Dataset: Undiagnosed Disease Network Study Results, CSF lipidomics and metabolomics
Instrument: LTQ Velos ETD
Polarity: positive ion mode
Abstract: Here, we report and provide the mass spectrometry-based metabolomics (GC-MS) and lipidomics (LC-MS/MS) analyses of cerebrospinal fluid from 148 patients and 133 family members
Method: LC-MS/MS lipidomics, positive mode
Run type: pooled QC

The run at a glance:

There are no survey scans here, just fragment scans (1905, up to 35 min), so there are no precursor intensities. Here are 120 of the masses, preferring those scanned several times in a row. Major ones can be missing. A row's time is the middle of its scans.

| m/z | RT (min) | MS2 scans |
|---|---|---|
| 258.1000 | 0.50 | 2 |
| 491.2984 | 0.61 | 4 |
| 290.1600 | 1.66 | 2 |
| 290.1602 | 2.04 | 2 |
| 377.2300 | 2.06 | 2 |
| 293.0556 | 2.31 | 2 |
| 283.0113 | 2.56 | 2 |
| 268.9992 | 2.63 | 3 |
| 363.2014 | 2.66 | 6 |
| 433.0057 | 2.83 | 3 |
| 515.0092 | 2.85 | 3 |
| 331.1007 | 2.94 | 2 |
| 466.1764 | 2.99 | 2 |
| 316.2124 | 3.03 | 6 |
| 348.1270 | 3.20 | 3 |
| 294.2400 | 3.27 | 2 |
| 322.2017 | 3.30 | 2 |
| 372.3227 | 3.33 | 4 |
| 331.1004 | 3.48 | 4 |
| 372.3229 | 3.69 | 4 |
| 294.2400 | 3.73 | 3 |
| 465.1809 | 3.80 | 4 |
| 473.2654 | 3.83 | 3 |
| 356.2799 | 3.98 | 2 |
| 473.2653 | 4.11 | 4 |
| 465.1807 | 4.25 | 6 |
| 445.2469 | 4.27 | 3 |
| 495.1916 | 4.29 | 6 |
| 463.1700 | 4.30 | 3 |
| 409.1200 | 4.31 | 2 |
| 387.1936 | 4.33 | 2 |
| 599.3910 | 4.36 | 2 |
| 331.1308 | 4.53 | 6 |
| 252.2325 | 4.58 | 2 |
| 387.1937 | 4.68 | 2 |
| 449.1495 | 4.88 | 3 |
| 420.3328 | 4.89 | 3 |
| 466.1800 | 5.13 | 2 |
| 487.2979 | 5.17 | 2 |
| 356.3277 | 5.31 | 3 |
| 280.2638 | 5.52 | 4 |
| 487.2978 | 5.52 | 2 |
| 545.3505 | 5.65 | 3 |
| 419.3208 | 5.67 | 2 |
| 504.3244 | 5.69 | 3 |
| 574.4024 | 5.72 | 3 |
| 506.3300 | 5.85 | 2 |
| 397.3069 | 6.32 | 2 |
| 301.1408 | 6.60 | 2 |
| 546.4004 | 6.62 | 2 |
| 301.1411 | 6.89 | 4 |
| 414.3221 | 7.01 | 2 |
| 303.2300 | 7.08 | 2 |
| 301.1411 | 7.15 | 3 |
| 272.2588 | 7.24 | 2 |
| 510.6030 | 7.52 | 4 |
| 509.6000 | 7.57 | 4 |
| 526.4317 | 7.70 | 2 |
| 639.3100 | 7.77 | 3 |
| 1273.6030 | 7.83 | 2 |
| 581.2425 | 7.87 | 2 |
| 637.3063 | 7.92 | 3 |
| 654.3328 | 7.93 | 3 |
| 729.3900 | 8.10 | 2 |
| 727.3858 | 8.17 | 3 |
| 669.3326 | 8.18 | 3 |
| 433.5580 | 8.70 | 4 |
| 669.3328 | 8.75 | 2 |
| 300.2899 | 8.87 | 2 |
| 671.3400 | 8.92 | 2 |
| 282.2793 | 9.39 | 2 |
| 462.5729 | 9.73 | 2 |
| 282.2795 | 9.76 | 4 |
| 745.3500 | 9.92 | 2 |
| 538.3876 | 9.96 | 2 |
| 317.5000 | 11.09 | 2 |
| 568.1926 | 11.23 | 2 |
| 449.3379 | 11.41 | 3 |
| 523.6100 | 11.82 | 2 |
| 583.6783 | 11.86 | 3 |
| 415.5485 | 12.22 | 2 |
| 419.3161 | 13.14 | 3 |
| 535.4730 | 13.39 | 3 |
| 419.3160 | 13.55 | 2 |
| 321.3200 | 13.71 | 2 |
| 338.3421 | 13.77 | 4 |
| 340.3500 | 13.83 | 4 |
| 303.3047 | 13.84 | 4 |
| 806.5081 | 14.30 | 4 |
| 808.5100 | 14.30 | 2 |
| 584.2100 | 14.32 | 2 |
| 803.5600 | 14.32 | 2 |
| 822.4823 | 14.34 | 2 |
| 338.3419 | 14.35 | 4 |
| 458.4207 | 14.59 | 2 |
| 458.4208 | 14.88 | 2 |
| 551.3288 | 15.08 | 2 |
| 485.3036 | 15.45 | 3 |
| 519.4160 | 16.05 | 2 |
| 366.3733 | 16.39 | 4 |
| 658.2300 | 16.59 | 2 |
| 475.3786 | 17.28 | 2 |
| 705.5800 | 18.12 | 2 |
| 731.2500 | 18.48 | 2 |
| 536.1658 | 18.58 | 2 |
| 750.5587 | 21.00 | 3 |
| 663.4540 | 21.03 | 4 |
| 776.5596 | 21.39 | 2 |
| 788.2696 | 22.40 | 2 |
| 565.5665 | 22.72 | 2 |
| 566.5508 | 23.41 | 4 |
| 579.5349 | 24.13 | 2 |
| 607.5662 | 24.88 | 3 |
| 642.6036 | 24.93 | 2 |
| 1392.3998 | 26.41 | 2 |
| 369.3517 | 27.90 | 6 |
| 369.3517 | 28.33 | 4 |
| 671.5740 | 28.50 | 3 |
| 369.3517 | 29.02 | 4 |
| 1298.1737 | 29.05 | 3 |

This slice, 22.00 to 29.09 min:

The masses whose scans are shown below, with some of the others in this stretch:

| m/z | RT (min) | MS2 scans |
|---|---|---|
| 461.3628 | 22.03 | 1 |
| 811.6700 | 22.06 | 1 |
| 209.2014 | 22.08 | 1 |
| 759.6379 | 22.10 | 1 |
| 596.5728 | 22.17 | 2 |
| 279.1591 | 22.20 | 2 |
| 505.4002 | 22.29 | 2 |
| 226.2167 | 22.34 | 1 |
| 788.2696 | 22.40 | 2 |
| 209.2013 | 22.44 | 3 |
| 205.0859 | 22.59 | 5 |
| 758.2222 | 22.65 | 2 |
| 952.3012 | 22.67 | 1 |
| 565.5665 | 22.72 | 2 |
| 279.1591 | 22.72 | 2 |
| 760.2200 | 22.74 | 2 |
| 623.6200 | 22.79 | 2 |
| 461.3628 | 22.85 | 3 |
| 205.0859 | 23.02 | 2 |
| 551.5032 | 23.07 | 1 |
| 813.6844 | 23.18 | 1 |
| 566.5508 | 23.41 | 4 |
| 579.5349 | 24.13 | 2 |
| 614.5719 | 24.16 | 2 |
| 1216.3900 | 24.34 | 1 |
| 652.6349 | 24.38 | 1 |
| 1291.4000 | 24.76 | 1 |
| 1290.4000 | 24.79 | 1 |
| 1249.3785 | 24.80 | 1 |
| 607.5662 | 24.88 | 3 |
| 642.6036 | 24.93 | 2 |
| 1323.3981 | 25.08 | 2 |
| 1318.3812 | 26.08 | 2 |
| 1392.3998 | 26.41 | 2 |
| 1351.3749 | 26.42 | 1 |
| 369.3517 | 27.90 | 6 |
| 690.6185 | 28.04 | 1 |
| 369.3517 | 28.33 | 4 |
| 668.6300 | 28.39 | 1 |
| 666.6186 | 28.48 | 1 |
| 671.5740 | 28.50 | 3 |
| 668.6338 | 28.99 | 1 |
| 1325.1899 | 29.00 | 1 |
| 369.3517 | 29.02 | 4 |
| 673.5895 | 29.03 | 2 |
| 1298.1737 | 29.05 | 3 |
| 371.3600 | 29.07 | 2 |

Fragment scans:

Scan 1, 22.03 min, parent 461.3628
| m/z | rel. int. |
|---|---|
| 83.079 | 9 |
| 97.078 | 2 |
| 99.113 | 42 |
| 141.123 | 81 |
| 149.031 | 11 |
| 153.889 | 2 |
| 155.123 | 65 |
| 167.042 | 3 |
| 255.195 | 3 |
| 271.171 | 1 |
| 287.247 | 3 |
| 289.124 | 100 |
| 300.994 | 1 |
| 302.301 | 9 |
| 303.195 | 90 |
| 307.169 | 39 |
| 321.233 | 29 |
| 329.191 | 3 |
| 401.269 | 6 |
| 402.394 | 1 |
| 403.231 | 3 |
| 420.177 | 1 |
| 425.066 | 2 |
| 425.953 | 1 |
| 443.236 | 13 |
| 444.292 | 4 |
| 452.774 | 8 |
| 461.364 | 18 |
Composition C29H49O4+; not identified further. A better scan would help confirm this. Some main peaks are unassigned, so the spectrum may be mixed.

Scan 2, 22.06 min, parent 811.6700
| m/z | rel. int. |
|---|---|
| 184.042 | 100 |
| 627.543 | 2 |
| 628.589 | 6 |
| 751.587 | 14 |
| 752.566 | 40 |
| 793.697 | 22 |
Best ion formula, uncertain: C47H92N2O6P+. A better scan would help confirm this.

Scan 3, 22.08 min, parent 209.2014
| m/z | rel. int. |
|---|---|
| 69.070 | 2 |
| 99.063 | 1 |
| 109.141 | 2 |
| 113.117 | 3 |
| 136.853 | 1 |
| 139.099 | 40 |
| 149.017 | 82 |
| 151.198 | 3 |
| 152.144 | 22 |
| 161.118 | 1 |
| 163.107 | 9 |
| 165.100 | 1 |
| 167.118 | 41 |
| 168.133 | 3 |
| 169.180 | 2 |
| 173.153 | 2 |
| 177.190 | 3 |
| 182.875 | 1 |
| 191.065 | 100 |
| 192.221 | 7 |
Composition C13H25N2+; not identified further. A better scan would help confirm this. Some main peaks are unassigned, so the spectrum may be mixed.

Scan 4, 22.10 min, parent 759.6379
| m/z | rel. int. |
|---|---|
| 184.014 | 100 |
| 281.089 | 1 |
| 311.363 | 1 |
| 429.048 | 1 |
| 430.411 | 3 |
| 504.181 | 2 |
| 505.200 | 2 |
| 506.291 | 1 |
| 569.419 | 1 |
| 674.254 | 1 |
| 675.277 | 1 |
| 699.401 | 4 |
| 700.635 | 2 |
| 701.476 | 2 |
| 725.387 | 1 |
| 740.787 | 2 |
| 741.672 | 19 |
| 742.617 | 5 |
Probably PE-Cer 41:1;O2, C43H87N2O6P, as [M+H]+. A better scan would help confirm this.
Peaks: 742.617 C43H85NO6P+ (NH3 lost)

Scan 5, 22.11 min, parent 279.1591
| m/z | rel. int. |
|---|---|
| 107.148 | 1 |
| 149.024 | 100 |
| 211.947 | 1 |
Likely formula C16H22O4 ([M+H]+, ion C16H23O4+). Class: Benzene and substituted derivatives.
Peaks: 149.024 C8H5O3+

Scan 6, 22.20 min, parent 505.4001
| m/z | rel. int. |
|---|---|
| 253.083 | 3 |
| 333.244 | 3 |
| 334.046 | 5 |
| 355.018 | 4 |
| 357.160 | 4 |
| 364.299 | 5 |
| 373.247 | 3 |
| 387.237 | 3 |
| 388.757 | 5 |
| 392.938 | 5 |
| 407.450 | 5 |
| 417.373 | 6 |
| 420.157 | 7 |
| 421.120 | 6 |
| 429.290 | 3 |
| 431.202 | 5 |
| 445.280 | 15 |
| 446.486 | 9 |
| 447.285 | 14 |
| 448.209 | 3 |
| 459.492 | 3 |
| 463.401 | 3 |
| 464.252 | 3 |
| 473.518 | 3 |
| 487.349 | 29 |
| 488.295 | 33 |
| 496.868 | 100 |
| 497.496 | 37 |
Best ion formula, uncertain: C30H53N2O4+. A better scan would help confirm this. Some main peaks are unassigned, so the spectrum may be mixed.

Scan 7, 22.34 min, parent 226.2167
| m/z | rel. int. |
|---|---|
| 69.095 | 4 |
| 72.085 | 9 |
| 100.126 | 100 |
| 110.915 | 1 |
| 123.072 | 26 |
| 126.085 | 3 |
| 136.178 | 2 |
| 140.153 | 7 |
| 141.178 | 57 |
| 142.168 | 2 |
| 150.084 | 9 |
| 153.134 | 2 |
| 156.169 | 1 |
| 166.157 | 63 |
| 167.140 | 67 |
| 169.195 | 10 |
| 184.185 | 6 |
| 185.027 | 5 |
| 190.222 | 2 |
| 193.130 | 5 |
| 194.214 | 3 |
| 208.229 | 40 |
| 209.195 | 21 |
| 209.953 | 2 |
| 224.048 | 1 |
Best ion formula, uncertain: C14H28NO+. Some main peaks are unassigned, so the spectrum may be mixed.

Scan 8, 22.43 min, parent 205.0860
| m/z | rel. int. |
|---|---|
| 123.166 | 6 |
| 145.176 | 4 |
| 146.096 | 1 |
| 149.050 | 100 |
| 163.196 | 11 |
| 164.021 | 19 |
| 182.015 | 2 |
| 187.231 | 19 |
Best ion formula, uncertain: C12H13O3+. A better scan would help confirm this. Some main peaks are unassigned, so the spectrum may be mixed.

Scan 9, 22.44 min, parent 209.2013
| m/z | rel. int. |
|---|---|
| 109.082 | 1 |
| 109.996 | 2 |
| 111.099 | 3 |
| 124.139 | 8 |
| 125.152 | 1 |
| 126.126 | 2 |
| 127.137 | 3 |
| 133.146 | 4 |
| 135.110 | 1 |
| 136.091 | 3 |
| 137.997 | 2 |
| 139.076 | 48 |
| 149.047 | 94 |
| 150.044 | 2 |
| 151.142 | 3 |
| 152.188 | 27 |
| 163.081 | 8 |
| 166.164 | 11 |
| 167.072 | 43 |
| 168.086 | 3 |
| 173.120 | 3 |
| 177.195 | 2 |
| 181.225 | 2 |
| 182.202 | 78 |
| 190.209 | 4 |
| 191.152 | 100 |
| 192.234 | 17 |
Composition C13H25N2+; not identified further. A better scan would help confirm this. Some main peaks are unassigned, so the spectrum may be mixed.

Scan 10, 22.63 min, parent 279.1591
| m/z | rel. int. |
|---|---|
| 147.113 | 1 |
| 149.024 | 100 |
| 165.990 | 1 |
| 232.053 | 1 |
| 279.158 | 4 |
Likely formula C16H22O4 ([M+H]+, ion C16H23O4+). Class: Benzene and substituted derivatives.
Possible structures for C16H22O4 [M+H]+ (probability): Dibutyl phthalate, CCCCOC(=O)c1ccccc1C(=O)OCCCC, p=0.34 | Diisobutyl phthalate, CC(C)COC(=O)c1ccccc1C(=O)OCC(C)C, p=0.05 | Octyl hydrogen phthalate, CCCCCCCCOC(=O)c1ccccc1C(=O)O, p=0.05 | not listed, p=0.56
Peaks: 149.024 C8H5O3+ | 279.158 C16H23O4+ (precursor)

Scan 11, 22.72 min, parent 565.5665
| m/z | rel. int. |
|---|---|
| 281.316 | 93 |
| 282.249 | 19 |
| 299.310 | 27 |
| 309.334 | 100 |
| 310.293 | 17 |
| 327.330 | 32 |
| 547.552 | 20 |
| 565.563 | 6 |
Composition C36H73N2O2+; not identified further. A better scan would help confirm this. Some main peaks are unassigned, so the spectrum may be mixed.

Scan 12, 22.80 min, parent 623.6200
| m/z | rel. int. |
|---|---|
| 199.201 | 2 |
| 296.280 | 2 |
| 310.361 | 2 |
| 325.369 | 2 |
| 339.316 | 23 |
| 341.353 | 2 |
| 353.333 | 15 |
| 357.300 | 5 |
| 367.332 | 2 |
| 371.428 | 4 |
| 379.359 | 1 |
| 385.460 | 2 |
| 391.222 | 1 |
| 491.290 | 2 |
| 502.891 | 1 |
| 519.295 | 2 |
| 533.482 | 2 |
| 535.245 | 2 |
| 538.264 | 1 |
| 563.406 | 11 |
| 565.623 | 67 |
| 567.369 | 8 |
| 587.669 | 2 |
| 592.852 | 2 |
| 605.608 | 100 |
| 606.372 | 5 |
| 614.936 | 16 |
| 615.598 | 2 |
Reads as inorganic or metal-containing ion. A better scan would help confirm this.

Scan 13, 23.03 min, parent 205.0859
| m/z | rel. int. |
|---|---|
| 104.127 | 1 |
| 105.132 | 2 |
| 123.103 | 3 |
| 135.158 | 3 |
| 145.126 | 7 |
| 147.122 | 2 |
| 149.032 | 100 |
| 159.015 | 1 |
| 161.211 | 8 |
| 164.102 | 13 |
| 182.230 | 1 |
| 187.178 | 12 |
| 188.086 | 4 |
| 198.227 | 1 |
Composition C12H13O3+; not identified further. A better scan would help confirm this. Some main peaks are unassigned, so the spectrum may be mixed.

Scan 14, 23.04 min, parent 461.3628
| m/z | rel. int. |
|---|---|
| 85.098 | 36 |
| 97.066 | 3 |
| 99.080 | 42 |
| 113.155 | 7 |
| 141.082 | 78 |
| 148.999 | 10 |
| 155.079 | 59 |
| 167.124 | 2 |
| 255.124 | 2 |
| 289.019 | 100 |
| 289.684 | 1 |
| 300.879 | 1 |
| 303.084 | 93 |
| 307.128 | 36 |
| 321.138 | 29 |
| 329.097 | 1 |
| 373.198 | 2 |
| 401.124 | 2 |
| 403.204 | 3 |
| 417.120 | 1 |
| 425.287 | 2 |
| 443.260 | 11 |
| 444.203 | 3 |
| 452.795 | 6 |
Composition C29H49O4+; not identified further. A better scan would help confirm this. Some main peaks are unassigned, so the spectrum may be mixed.

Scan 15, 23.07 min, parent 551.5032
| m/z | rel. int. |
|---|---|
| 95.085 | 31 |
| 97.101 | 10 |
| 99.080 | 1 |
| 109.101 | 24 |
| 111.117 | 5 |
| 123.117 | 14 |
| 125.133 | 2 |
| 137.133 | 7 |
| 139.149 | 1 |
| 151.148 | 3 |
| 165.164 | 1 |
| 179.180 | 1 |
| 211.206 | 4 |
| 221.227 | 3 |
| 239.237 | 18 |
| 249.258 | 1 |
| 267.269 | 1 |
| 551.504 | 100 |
Composition C35H67O4+; not identified further. Class: Glycerolipids.
Peaks: 95.085 C7H11+ | 97.101 C7H13+ | 109.101 C8H13+ | 111.117 C8H15+ | 123.117 C9H15+ | 125.133 C9H17+ | 137.133 C10H17+ | 151.148 C11H19+ | 165.164 C12H21+ | 211.206 C14H27O+ | 221.227 C16H29+ | 239.237 C16H31O+ | 267.269 C18H35O+ | 551.504 C35H67O4+ (precursor)

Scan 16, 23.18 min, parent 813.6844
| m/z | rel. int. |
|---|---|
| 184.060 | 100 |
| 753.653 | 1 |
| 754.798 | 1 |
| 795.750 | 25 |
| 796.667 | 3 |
Best ion formula, uncertain: C47H94N2O6P+. A better scan would help confirm this.

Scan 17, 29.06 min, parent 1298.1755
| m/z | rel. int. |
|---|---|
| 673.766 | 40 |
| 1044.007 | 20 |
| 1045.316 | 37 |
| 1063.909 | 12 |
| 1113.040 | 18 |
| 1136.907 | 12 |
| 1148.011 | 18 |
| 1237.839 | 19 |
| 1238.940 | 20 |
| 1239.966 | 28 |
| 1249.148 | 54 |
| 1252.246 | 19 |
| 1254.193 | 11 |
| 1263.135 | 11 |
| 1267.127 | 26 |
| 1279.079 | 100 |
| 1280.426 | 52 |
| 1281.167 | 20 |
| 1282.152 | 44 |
Precursor loses H2O + NH3 to 1263.135, CO2 to 1254.193.

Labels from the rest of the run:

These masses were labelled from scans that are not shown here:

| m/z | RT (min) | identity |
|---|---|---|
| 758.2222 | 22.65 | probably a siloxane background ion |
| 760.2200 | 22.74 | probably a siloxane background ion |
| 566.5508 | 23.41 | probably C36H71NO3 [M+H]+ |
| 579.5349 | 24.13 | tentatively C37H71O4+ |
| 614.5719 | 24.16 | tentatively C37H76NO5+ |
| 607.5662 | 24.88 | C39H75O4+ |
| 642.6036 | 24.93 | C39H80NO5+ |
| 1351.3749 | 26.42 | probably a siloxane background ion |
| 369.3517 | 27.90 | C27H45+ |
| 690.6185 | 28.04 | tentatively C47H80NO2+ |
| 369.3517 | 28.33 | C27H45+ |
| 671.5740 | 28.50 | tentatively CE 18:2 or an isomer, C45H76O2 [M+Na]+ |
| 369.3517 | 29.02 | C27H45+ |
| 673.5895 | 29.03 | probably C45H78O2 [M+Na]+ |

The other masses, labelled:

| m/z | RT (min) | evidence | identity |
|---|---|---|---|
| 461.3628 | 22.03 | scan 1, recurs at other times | probably C29H49O4+ (the spectrum may be mixed) (perhaps background, or a peak's tail) |
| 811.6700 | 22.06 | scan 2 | tentatively C47H92N2O6P+ |
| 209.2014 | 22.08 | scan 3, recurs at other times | probably C13H25N2+ (the spectrum may be mixed) (perhaps background, or a peak's tail) |
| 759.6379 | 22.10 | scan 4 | likely PE-Cer 41:1;O2, C43H87N2O6P [M+H]+ |
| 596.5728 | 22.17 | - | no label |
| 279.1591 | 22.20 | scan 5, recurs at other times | probably C16H22O4 [M+H]+ (perhaps background, or a peak's tail) |
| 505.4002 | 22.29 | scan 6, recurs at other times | tentatively C30H53N2O4+ (the spectrum may be mixed) (perhaps background, or a peak's tail) |
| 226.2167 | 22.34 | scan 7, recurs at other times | tentatively C14H28NO+ (the spectrum may be mixed) (perhaps background, or a peak's tail) |
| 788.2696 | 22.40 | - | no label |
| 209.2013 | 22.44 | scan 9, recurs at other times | probably C13H25N2+ (the spectrum may be mixed) (perhaps background, or a peak's tail) |
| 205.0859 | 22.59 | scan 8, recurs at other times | tentatively C12H13O3+ (the spectrum may be mixed) (perhaps background, or a peak's tail) |
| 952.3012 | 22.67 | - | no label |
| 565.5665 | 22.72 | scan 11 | probably C36H73N2O2+ (the spectrum may be mixed) |
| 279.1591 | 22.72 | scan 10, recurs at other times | probably C16H22O4 [M+H]+ (perhaps background, or a peak's tail) |
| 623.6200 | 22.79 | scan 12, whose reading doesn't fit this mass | no label |
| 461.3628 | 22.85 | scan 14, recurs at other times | probably C29H49O4+ (the spectrum may be mixed) (perhaps background, or a peak's tail) |
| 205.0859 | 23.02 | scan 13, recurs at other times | probably C12H13O3+ (the spectrum may be mixed) (perhaps background, or a peak's tail) |
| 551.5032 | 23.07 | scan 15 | C35H67O4+ |
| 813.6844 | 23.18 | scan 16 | tentatively C47H94N2O6P+ |
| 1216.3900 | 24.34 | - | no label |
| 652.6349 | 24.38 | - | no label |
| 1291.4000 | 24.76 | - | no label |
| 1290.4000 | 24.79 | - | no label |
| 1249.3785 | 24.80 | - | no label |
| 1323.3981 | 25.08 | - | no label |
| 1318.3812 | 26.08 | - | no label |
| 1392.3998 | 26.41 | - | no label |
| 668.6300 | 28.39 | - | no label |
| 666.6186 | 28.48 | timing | probably [M+NH4]+ of the molecule that gives 671.5740 (tentatively CE 18:2 or an isomer) |
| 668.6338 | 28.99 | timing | probably [M+NH4]+ of the molecule that gives 673.5895 (C45H78O2) |
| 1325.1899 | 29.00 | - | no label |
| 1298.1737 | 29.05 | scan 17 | no label |
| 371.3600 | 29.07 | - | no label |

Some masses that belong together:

- At 28.50 min, 2 masses probably come from one molecule, tentatively CE 18:2 or an isomer (C45H76O2): 671.5740 [M+Na]+ and 666.6186 [M+NH4]+.
- At 29.03 min, 2 masses probably come from one molecule, C45H78O2: 673.5895 [M+Na]+ and 668.6338 [M+NH4]+.